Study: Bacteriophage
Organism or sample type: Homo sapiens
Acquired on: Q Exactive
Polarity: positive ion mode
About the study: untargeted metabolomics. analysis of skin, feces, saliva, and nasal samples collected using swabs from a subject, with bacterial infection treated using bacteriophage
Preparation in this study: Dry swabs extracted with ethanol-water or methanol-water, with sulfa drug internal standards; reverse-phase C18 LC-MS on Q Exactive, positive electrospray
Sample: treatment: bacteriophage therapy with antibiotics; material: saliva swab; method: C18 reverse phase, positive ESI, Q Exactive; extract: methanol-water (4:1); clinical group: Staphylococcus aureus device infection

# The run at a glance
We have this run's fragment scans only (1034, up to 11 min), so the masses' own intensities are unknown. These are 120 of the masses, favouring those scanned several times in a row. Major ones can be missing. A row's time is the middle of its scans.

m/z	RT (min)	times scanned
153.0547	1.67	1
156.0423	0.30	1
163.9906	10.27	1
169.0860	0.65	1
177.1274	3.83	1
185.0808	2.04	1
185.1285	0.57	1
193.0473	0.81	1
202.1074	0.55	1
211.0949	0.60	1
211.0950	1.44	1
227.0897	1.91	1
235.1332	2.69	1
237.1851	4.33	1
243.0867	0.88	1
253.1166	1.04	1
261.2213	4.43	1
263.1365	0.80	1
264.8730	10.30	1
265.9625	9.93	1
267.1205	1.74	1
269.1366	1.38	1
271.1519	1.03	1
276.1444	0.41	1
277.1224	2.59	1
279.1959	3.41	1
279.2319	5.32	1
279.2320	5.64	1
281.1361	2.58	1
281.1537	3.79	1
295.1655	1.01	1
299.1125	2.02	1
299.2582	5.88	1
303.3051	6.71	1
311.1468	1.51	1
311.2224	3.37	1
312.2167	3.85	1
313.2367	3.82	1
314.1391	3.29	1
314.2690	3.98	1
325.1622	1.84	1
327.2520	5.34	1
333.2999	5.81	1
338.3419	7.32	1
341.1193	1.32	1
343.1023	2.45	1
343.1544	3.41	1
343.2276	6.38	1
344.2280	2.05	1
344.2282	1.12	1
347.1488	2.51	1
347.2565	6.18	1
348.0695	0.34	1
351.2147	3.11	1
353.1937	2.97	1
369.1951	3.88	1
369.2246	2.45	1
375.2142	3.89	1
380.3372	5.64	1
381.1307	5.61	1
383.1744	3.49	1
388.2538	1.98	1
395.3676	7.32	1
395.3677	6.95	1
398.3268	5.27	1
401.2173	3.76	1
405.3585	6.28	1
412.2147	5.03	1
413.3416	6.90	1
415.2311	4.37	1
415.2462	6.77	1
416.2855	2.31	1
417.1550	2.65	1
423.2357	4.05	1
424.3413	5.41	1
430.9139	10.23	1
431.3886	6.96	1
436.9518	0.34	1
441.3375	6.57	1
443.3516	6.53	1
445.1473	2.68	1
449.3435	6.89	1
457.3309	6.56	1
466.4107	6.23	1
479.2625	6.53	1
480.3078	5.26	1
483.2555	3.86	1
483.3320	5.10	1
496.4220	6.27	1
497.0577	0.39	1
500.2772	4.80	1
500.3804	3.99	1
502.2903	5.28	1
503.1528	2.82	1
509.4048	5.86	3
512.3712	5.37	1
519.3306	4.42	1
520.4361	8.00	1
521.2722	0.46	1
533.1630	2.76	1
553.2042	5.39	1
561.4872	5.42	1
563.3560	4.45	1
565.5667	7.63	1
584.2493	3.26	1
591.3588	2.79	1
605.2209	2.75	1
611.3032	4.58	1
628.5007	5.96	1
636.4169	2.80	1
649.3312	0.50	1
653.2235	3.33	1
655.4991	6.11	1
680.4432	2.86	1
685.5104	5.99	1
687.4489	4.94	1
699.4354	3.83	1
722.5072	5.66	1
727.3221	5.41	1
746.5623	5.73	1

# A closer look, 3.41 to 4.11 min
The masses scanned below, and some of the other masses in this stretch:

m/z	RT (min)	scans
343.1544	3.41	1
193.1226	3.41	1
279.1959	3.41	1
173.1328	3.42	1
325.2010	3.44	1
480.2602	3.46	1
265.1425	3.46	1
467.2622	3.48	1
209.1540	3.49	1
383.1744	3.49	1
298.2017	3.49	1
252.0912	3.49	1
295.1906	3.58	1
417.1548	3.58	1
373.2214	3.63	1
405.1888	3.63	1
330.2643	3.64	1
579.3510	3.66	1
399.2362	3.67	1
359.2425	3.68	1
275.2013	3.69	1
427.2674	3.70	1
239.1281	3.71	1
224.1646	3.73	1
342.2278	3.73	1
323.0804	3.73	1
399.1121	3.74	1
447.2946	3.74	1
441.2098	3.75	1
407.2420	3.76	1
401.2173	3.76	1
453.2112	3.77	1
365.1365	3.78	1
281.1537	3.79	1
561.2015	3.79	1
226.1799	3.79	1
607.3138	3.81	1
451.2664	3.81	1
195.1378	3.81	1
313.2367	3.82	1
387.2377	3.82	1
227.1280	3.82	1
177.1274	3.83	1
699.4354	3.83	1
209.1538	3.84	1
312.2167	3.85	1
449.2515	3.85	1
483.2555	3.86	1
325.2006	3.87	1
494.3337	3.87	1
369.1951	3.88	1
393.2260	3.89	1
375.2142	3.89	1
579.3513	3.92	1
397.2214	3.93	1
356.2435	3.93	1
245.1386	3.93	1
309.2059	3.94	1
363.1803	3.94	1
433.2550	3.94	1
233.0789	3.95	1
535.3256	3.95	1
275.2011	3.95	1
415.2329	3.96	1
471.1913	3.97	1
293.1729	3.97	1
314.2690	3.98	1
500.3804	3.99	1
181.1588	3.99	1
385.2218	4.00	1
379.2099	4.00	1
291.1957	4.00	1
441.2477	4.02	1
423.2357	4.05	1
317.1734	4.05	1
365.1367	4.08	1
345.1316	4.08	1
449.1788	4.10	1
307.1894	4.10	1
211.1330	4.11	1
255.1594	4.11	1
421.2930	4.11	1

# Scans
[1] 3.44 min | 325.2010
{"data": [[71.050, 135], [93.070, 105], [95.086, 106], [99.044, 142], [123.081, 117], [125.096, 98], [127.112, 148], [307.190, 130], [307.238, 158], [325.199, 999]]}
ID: Likely formula C18H28O5 ([M+H]+, ion C18H29O5+). (p = 0.71).
Peaks:
- 71.050 = C4H7O+
- 93.070 = C7H9+
- 95.086 = C7H11+
- 99.044 = C5H7O2+
- 123.081 = C8H11O+
- 125.096 = C8H13O+
- 127.112 = C8H15O+ (loss of C10H14O4)
- 307.190 = C18H27O4+ (loss of H2O)
- 325.199 = C18H29O5+ precursor

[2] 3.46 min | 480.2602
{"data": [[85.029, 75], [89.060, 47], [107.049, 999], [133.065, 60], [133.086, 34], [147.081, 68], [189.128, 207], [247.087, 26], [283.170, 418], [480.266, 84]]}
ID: C25H34O8, seen as [M+NH4]+. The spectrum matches 2-[1,7-bis(4-hydroxyphenyl)heptan-3-yloxy]-6-(hydroxymethyl)oxane-3,4,5-triol, OCC1OC(OC(CCCCc2ccc(O)cc2)CCc2ccc(O)cc2)C(O)C(O)C1O (MSI level 2). Stereochemistry is not determined.
Peaks:
- 85.029 = C4H5O2+
- 107.049 = C7H7O+
- 133.065 = C9H9O+
- 147.081 = C10H11O+
- 189.128 = C13H17O+
- 283.170 = C19H23O2+ (loss of C6H15NO6)

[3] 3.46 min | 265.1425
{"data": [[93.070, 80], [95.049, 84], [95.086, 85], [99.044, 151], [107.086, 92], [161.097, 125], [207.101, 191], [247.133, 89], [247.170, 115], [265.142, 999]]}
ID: Neutral losses: H2O to 247.133. By mass alone: 107.086 C8H11+, 99.044 C5H7O2+, 95.086 C7H11+, 95.049 C6H7O+, 93.070 C7H9+.

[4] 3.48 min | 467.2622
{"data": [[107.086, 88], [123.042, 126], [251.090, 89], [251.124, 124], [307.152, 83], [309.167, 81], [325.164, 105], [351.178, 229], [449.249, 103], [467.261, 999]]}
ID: By mass alone: 107.086 C8H11+.

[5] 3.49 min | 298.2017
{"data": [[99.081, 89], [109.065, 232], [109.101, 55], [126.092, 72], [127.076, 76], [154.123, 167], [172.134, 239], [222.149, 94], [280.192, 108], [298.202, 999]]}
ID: The ion is C16H28NO4+. (p = 1.00).
Peaks:
- 99.081 = C6H11O+ (loss of C10H17NO3)
- 109.065 = C7H9O+ (loss of C9H19NO3)
- 109.101 = C8H13+ (loss of C8H15NO4)
- 126.092 = C7H12NO+ (loss of C9H16O3)
- 127.076 = C7H11O2+ (loss of C9H17NO2)
- 154.123 = C9H16NO+ (loss of C7H12O3)
- 172.134 = C9H18NO2+ (loss of C7H10O2)
- 222.149 = C13H20NO2+ (loss of C3H8O2)
- 280.192 = C16H26NO3+ (loss of H2O)
- 298.202 = C16H28NO4+ precursor

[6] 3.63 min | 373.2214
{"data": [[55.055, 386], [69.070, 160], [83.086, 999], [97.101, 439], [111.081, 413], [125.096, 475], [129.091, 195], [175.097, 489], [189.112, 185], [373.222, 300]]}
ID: Best ion formula, uncertain: C19H33O7+. (p = 0.88).
Peaks:
- 55.055 = C4H7+
- 69.070 = C5H9+
- 83.086 = C6H11+
- 97.101 = C7H13+
- 111.081 = C7H11O+
- 125.096 = C8H13O+
- 129.091 = C7H13O2+
- 175.097 = C8H15O4+ (loss of C11H18O3)
- 189.112 = C9H17O4+ (loss of C10H16O3)
- 373.222 = C19H33O7+ precursor

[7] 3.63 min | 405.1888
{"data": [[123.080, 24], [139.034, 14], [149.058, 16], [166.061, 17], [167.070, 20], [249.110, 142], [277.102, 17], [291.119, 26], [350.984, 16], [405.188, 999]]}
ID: Best ion formula, uncertain: C20H30NaO7+. (p = 0.81).
Structure candidates for C20H30O7 [M+Na]+, most likely first:
- 0.22 Botcinin I, CCCCC(=O)C=CC(=O)OC1C(C)OC2(C)C(O)C(C)C(=O)OC2C1C
- 0.03 CCCC=CC(=O)OC1C(C)C2OC(=O)C(C)C(O)C2(C)OC1(C)C(C)=O (in silico)
- 0.75 not listed
Peaks:
- 123.080 = C8H11O+
- 149.058 = C7H10NaO2+
- 167.070 = C9H11O3+
- 249.110 = C12H18NaO4+ (loss of C8H12O3)
- 405.188 = C20H30NaO7+ precursor

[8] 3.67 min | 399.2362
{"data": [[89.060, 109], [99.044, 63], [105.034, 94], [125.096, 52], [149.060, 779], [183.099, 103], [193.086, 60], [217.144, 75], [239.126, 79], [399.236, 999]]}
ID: Likely formula C19H36O7 ([M+Na]+, ion C19H36NaO7+). (p = 0.87).
Peaks:
- 89.060 = C4H9O2+
- 99.044 = C5H7O2+
- 105.034 = C7H5O+
- 125.096 = C8H13O+
- 149.060 = C9H9O2+
- 183.099 = C8H16NaO3+
- 193.086 = C11H13O3+
- 217.144 = C11H21O4+ (loss of C8H15NaO3)
- 239.126 = C11H20NaO4+ (loss of C8H16O3)
- 399.236 = C19H36NaO7+ precursor

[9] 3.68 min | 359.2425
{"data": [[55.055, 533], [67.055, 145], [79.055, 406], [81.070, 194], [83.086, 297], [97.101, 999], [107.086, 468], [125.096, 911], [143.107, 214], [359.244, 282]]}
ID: Formula candidates: C19H35O6+, score 0.85. Top candidate: [M+H]+ of C19H34O6. If C19H35O6+: fragment formulas: 143.107 C8H15O2+, 125.096 C8H13O+, 107.086 C8H11+, 97.101 C7H13+, 83.086 C6H11+, 81.070 C6H9+, 79.055 C6H7+, 67.055 C5H7+, 55.055 C4H7+.

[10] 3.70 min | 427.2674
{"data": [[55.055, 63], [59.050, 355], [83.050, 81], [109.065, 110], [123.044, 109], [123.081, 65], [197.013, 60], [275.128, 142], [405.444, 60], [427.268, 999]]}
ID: By mass alone: 123.081 C8H11O+, 123.044 C7H7O2+, 109.065 C7H9O+, 83.050 C5H7O+, 59.050 C3H7O+, 55.055 C4H7+.

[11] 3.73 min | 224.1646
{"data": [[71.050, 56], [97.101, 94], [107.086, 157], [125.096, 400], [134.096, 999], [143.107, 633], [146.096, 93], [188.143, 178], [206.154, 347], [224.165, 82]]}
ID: The ion is C13H22NO2+. (p = 1.00).
Peaks:
- 71.050 = C4H7O+ (loss of C9H15NO)
- 97.101 = C7H13+ (loss of C6H9NO2)
- 107.086 = C8H11+ (loss of C5H11NO2)
- 125.096 = C8H13O+ (loss of C5H9NO)
- 134.096 = C9H12N+ (loss of C4H10O2)
- 143.107 = C8H15O2+ (loss of C5H7N)
- 146.096 = C10H12N+
- 188.143 = C13H18N+ (loss of 2 H2O)
- 206.154 = C13H20NO+ (loss of H2O)
- 224.165 = C13H22NO2+ precursor

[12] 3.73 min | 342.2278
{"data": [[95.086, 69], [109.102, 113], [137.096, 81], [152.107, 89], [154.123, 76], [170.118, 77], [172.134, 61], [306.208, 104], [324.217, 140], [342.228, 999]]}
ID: The ion is C18H32NO5+. (p = 0.98).
Peaks:
- 95.086 = C7H11+
- 109.102 = C8H13+
- 137.096 = C9H13O+
- 152.107 = C9H14NO+ (loss of C9H18O4)
- 154.123 = C9H16NO+ (loss of C9H16O4)
- 170.118 = C9H16NO2+ (loss of C9H16O3)
- 172.134 = C9H18NO2+ (loss of C9H14O3)
- 306.208 = C18H28NO3+ (loss of 2 H2O)
- 324.217 = C18H30NO4+ (loss of H2O)
- 342.228 = C18H32NO5+ precursor

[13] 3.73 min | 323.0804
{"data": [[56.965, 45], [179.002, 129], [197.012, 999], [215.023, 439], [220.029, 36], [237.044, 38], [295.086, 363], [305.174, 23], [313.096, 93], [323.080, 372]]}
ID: Likely metal adduct ion. (p = 0.71)

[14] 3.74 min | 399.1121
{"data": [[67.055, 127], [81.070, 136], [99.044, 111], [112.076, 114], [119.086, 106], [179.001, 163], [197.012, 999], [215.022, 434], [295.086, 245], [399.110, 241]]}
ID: By mass alone: 119.086 C9H11+, 112.076 C6H10NO+, 99.044 C5H7O2+, 81.070 C6H9+, 67.055 C5H7+.

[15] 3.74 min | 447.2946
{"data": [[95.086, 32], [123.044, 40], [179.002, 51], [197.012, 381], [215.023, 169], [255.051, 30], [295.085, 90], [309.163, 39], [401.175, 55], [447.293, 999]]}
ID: Best ion formula, uncertain: C21H44NaO8+. Another ion of the same compound would help confirm this.

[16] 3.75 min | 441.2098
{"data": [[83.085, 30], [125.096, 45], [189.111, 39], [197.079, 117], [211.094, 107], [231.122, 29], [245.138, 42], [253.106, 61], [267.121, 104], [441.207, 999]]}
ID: By mass alone: 125.096 C8H13O+, 83.085 C6H11+.

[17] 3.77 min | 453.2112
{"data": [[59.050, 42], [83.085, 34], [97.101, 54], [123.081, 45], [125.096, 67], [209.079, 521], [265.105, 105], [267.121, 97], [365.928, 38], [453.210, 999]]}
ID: Likely formula C21H34O9 ([M+Na]+, ion C21H34NaO9+). (p = 0.73).
Peaks:
- 59.050 = C3H7O+
- 83.085 = C6H11+
- 97.101 = C7H13+
- 123.081 = C8H11O+
- 125.096 = C8H13O+
- 209.079 = C9H14NaO4+
- 265.105 = C12H18NaO5+ (loss of C9H16O4)
- 267.121 = C12H20NaO5+ (loss of C9H14O4)
- 453.210 = C21H34NaO9+ precursor

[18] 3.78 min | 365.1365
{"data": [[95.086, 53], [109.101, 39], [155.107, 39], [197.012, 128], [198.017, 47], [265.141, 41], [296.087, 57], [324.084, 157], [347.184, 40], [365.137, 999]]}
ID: Best ion formula, uncertain: C20H22NaO5+. This scan alone may not settle the call.

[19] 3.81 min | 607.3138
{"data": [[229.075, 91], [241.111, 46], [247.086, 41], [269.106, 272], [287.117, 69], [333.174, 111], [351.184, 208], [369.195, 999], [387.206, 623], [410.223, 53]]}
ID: Likely formula C33H42N4O7 ([M+H]+, ion C33H43N4O7+). (p = 0.84). Class: Tetrapyrroles and derivatives. This scan alone may not settle the call.
Peaks:
- 333.174 = C22H23NO2+•
- 351.184 = C22H25NO3+•
- 369.195 = C22H27NO4+•
- 387.206 = C22H29NO5+•
- 410.223 = C27H28N3O+ (loss of C6H15NO6)

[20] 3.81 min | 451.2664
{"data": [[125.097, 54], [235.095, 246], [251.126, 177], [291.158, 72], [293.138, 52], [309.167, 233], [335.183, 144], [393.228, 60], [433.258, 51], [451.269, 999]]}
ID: Likely formula C23H40O7 ([M+Na]+, ion C23H40NaO7+). (p = 0.84).
Peaks:
- 125.097 = C8H13O+
- 235.095 = C11H16NaO4+
- 251.126 = C12H20NaO4+
- 291.158 = C15H24NaO4+ (loss of C8H16O3)
- 309.167 = C15H26NaO5+ (loss of C8H14O2)
- 335.183 = C17H28NaO5+ (loss of C6H12O2)
- 433.258 = C23H38NaO6+ (loss of H2O)
- 451.269 = C23H40NaO7+ precursor

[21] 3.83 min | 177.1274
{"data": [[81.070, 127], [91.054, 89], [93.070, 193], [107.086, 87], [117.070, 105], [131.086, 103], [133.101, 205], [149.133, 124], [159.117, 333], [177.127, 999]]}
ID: The ion is C12H17O+. (p = 1.00).
Peaks:
- 81.070 = C6H9+ (loss of C6H8O)
- 91.054 = C7H7+ (loss of C5H10O)
- 93.070 = C7H9+ (loss of C5H8O)
- 107.086 = C8H11+ (loss of C4H6O)
- 117.070 = C9H9+ (loss of C3H8O)
- 131.086 = C10H11+ (loss of C2H6O)
- 133.101 = C10H13+ (loss of C2H4O)
- 149.133 = C11H17+ (loss of CO)
- 159.117 = C12H15+ (loss of H2O)
- 177.127 = C12H17O+ precursor

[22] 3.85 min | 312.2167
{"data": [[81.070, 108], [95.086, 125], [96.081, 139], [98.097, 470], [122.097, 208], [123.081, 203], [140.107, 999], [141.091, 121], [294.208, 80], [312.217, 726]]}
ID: The ion is C17H30NO4+. (p = 0.99).
Peaks:
- 81.070 = C6H9+
- 95.086 = C7H11+
- 96.081 = C6H10N+
- 98.097 = C6H12N+
- 122.097 = C8H12N+ (loss of C9H18O4)
- 123.081 = C8H11O+ (loss of C9H19NO3)
- 140.107 = C8H14NO+ (loss of C9H16O3)
- 141.091 = C8H13O2+ (loss of C9H17NO2)
- 312.217 = C17H30NO4+ precursor

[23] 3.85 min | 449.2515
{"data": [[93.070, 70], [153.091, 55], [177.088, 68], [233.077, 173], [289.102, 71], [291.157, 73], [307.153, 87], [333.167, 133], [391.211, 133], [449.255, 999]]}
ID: By mass alone: 93.070 C7H9+.

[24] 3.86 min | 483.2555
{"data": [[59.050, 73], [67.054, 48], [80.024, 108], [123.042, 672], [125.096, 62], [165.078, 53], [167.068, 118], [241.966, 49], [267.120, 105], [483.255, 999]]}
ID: By mass alone: 67.054 C5H7+, 59.050 C3H7O+.

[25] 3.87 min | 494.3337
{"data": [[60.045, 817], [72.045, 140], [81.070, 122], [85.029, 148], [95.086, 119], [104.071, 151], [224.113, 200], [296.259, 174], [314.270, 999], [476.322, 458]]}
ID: Likely formula C24H47NO9 ([M+H]+, ion C24H48NO9+). (p = 0.72).
Peaks:
- 60.045 = C2H6NO+
- 72.045 = C3H6NO+
- 81.070 = C6H9+
- 85.029 = C4H5O2+
- 95.086 = C7H11+
- 104.071 = C4H10NO2+
- 224.113 = C8H18NO6+
- 296.259 = C18H34NO2+ (loss of C6H14O7)
- 314.270 = C18H36NO3+ (loss of C6H12O6)
- 476.322 = C24H46NO8+ (loss of H2O)

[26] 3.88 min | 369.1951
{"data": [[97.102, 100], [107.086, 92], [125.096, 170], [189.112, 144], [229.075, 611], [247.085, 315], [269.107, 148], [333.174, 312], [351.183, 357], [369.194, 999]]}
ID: Neutral losses: 2 H2O to 333.174. By mass alone: 125.096 C8H13O+, 107.086 C8H11+, 97.102 C7H13+.

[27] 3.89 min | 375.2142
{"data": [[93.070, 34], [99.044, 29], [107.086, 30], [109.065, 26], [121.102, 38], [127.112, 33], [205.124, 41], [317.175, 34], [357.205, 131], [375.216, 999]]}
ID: Likely formula C20H32O5 ([M+Na]+, ion C20H32NaO5+). (p = 0.84).
Structure candidates for C20H32O5 [M+Na]+, most likely first:
- 0.06 CC1=CC(=O)CC(C)(O)C2C(O)CC(C)(O)C2C(=O)C(C(C)C)CC1
- 0.04 CC1=CC(O)CC2(C)OC2CC2(C(C)C)CCC(C)(O2)C(O)CC1=O
- 0.03 PGI2, CCCCCC(O)C=CC1C(O)CC2OC(=CCCCC(=O)O)CC21
- 0.87 not listed
Peaks:
- 93.070 = C7H9+
- 99.044 = C5H7O2+
- 107.086 = C8H11+
- 109.065 = C7H9O+
- 121.102 = C9H13+
- 127.112 = C8H15O+
- 357.205 = C20H30NaO4+ (loss of H2O)
- 375.216 = C20H32NaO5+ precursor

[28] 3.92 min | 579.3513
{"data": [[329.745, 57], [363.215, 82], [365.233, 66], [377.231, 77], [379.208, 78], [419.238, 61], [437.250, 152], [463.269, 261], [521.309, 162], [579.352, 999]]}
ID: Best ion formula, uncertain: C30H52NaO9+. (p = 0.66).
Peaks:
- 363.215 = C19H32NaO5+
- 365.233 = C21H33O5+
- 377.231 = C20H34NaO5+
- 379.208 = C19H32NaO6+
- 437.250 = C22H38NaO7+ (loss of C8H14O2)
- 521.309 = C27H46NaO8+ (loss of C3H6O)
- 579.352 = C30H52NaO9+ precursor

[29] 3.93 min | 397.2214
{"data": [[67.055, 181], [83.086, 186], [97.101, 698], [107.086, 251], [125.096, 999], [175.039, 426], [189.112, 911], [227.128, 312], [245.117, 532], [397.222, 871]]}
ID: Best ion formula, uncertain: C21H33O7+. Another ion of the same compound would help confirm this. (p = 0.59).
Peaks:
- 67.055 = C5H7+
- 83.086 = C6H11+
- 97.101 = C7H13+
- 107.086 = C8H11+
- 125.096 = C8H13O+
- 175.039 = C10H7O3+
- 189.112 = C9H17O4+
- 227.128 = C12H19O4+ (loss of C9H14O3)
- 397.222 = C21H33O7+ precursor

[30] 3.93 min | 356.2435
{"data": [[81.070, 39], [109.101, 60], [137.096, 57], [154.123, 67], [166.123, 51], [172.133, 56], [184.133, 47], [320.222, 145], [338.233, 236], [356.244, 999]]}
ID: The ion is C19H34NO5+. (p = 0.99).
Peaks:
- 81.070 = C6H9+
- 109.101 = C8H13+
- 137.096 = C9H13O+
- 154.123 = C9H16NO+
- 166.123 = C10H16NO+ (loss of C9H18O4)
- 172.133 = C9H18NO2+ (loss of C10H16O3)
- 184.133 = C10H18NO2+ (loss of C9H16O3)
- 320.222 = C19H30NO3+ (loss of 2 H2O)
- 338.233 = C19H32NO4+ (loss of H2O)
- 356.244 = C19H34NO5+ precursor

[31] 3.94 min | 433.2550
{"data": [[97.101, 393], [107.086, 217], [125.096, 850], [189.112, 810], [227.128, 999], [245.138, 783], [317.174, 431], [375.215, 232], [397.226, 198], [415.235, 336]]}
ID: Formula candidates: C20H37N2O8+, score 0.24. By mass alone: 125.096 C8H13O+, 107.086 C8H11+, 97.101 C7H13+.

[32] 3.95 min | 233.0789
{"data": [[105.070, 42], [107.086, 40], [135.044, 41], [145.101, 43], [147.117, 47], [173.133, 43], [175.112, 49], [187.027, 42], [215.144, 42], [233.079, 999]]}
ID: Best ion formula, uncertain: C11H14NaO4+. This scan alone may not settle the call. (p = 0.72).
Peaks:
- 105.070 = C8H9+ (loss of C3H5NaO4)
- 107.086 = C8H11+ (loss of C3H3NaO4)
- 135.044 = C8H7O2+ (loss of C3H7NaO2)
- 233.079 = C11H14NaO4+ precursor

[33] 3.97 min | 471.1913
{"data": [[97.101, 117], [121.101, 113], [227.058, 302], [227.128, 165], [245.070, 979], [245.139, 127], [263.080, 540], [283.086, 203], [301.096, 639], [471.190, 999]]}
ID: Formula candidates: C20H31N4O7S+, score 0.16. By mass alone: 121.101 C9H13+, 97.101 C7H13+.

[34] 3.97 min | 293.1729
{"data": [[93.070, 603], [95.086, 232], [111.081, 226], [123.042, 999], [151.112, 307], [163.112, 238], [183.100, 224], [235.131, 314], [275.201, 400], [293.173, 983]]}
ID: Best ion formula, uncertain: C15H26NaO4+. May be an in-source fragment. (p = 0.79).
Peaks:
- 93.070 = C7H9+
- 95.086 = C7H11+ (loss of C8H15NaO4)
- 111.081 = C7H11O+ (loss of C8H15NaO3)
- 123.042 = C5H8NaO2+ (loss of C10H18O2)
- 151.112 = C10H15O+ (loss of C5H11NaO3)
- 163.112 = C11H15O+
- 183.100 = C8H16NaO3+ (loss of C7H10O)
- 235.131 = C12H20NaO3+ (loss of C3H6O)
- 293.173 = C15H26NaO4+ precursor

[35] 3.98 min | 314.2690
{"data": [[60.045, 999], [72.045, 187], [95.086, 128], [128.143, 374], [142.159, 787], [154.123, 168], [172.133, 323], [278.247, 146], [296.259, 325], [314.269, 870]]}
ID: The ion is C18H36NO3+. (p = 1.00).
Peaks:
- 60.045 = C2H6NO+
- 72.045 = C3H6NO+
- 95.086 = C7H11+
- 128.143 = C8H18N+ (loss of C10H18O3)
- 142.159 = C9H20N+ (loss of C9H16O3)
- 154.123 = C9H16NO+ (loss of C9H20O2)
- 172.133 = C9H18NO2+ (loss of C9H18O)
- 278.247 = C18H32NO+ (loss of 2 H2O)
- 296.259 = C18H34NO2+ (loss of H2O)
- 314.269 = C18H36NO3+ precursor

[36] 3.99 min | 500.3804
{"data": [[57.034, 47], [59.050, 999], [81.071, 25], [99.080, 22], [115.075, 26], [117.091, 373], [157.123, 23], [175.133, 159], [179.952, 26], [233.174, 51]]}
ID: Likely PPG (8), CC(O)COC(C)COC(C)COC(C)COC(C)COC(C)COC(C)COC(C)CO (C24H50O9, [M+NH4]+). (p = 0.72). Class: Organooxygen compounds.
Structure candidates for C24H50O9 [M+NH4]+, most likely first:
- 0.72 PPG (8), CC(O)COC(C)COC(C)COC(C)COC(C)COC(C)COC(C)COC(C)CO
- 0.06 CC(O)COC(C)COC(C)COC(C)COCC(C)OCC(C)OCC(C)OCC(C)O
- 0.22 not listed
Peaks:
- 57.034 = C3H5O+
- 59.050 = C3H7O+
- 117.091 = C6H13O2+
- 175.133 = C9H19O3+
- 233.174 = C12H25O4+

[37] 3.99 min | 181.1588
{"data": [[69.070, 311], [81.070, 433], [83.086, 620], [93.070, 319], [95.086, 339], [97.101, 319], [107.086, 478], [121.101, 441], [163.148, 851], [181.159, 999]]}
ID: The ion is C12H21O+. (p = 1.00).
Peaks:
- 69.070 = C5H9+ (loss of C7H12O)
- 81.070 = C6H9+ (loss of C6H12O)
- 83.086 = C6H11+ (loss of C6H10O)
- 93.070 = C7H9+ (loss of C5H12O)
- 95.086 = C7H11+ (loss of C5H10O)
- 97.101 = C7H13+ (loss of C5H8O)
- 107.086 = C8H11+ (loss of C4H10O)
- 121.101 = C9H13+ (loss of C3H8O)
- 163.148 = C12H19+ (loss of H2O)
- 181.159 = C12H21O+ precursor

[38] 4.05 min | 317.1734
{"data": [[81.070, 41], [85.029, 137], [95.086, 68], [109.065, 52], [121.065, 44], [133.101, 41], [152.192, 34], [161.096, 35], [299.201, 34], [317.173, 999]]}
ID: By mass alone: 133.101 C10H13+, 121.065 C8H9O+, 109.065 C7H9O+, 95.086 C7H11+, 85.029 C4H5O2+, 81.070 C6H9+.

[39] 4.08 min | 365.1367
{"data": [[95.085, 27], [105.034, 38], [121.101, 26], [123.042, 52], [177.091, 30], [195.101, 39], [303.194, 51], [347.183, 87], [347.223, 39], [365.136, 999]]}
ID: Best ion formula, uncertain: C20H22NaO5+. This scan alone may not settle the call. (p = 0.65).
Peaks:
- 95.085 = C7H11+
- 105.034 = C7H5O+
- 121.101 = C9H13+
- 123.042 = C5H8NaO2+
- 177.091 = C11H13O2+ (loss of C9H9NaO3)
- 195.101 = C11H15O3+ (loss of C9H7NaO2)
- 365.136 = C20H22NaO5+ precursor

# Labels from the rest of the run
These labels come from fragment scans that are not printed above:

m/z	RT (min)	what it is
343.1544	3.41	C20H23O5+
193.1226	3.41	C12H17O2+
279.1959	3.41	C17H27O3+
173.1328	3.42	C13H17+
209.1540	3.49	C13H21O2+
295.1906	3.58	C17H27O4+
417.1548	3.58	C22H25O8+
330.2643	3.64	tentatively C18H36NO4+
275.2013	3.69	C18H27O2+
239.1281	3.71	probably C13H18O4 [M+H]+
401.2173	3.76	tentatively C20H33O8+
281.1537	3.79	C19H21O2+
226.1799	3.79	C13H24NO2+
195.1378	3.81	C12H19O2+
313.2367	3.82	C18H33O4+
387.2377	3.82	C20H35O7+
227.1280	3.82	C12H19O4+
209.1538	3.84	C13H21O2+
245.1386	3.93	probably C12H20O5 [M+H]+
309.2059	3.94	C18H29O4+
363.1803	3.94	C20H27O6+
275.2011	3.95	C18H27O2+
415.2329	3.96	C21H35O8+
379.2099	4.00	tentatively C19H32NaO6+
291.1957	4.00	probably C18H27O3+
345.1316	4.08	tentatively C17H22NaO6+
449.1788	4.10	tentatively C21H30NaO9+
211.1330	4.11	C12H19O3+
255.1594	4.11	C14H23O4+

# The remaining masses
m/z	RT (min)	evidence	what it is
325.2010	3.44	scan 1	probably C18H28O5 [M+H]+
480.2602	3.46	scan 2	putatively 2-[1,7-bis(4-hydroxyphenyl)heptan-3-yloxy]-6-(hydroxymethyl)oxane-3,4,5-triol or an isomer, C25H34O8 [M+NH4]+
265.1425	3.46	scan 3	unassigned
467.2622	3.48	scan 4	unassigned
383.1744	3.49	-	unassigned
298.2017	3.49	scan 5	C16H28NO4+
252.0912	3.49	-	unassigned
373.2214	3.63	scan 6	tentatively C19H33O7+
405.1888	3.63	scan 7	tentatively C20H30NaO7+
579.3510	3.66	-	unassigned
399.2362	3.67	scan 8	probably C19H36O7 [M+Na]+
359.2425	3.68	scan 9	unassigned
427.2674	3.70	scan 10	unassigned
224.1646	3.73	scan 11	C13H22NO2+
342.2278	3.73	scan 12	C18H32NO5+
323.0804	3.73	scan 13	probably a metal adduct ion
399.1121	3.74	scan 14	unassigned
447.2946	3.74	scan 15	tentatively C21H44NaO8+
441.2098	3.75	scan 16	unassigned
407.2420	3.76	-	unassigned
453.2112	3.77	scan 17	probably C21H34O9 [M+Na]+
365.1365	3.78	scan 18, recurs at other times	tentatively C20H22NaO5+ (perhaps background, or a peak's tail)
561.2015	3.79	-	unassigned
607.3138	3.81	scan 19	probably C33H42N4O7 [M+H]+
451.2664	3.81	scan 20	probably C23H40O7 [M+Na]+
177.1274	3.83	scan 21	C12H17O+
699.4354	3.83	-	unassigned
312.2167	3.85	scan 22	C17H30NO4+
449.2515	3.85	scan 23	unassigned
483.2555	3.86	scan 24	unassigned
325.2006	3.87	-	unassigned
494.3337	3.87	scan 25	probably C24H47NO9 [M+H]+
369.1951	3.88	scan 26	unassigned
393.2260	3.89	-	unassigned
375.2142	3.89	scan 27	probably C20H32O5 [M+Na]+
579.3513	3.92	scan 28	tentatively C30H52NaO9+
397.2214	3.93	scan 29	tentatively C21H33O7+
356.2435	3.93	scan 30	C19H34NO5+
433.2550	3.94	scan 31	unassigned
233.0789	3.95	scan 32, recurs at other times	tentatively C11H14NaO4+ (perhaps background, or a peak's tail)
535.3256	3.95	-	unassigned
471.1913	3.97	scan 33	unassigned
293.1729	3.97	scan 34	tentatively C15H26NaO4+
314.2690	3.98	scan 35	C18H36NO3+
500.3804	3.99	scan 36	likely PPG (8), C24H50O9 [M+NH4]+, usually a lab contaminant
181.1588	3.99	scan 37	C12H21O+
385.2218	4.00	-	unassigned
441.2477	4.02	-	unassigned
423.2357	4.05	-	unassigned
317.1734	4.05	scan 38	unassigned
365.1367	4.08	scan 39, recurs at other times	tentatively C20H22NaO5+ (perhaps background, or a peak's tail)
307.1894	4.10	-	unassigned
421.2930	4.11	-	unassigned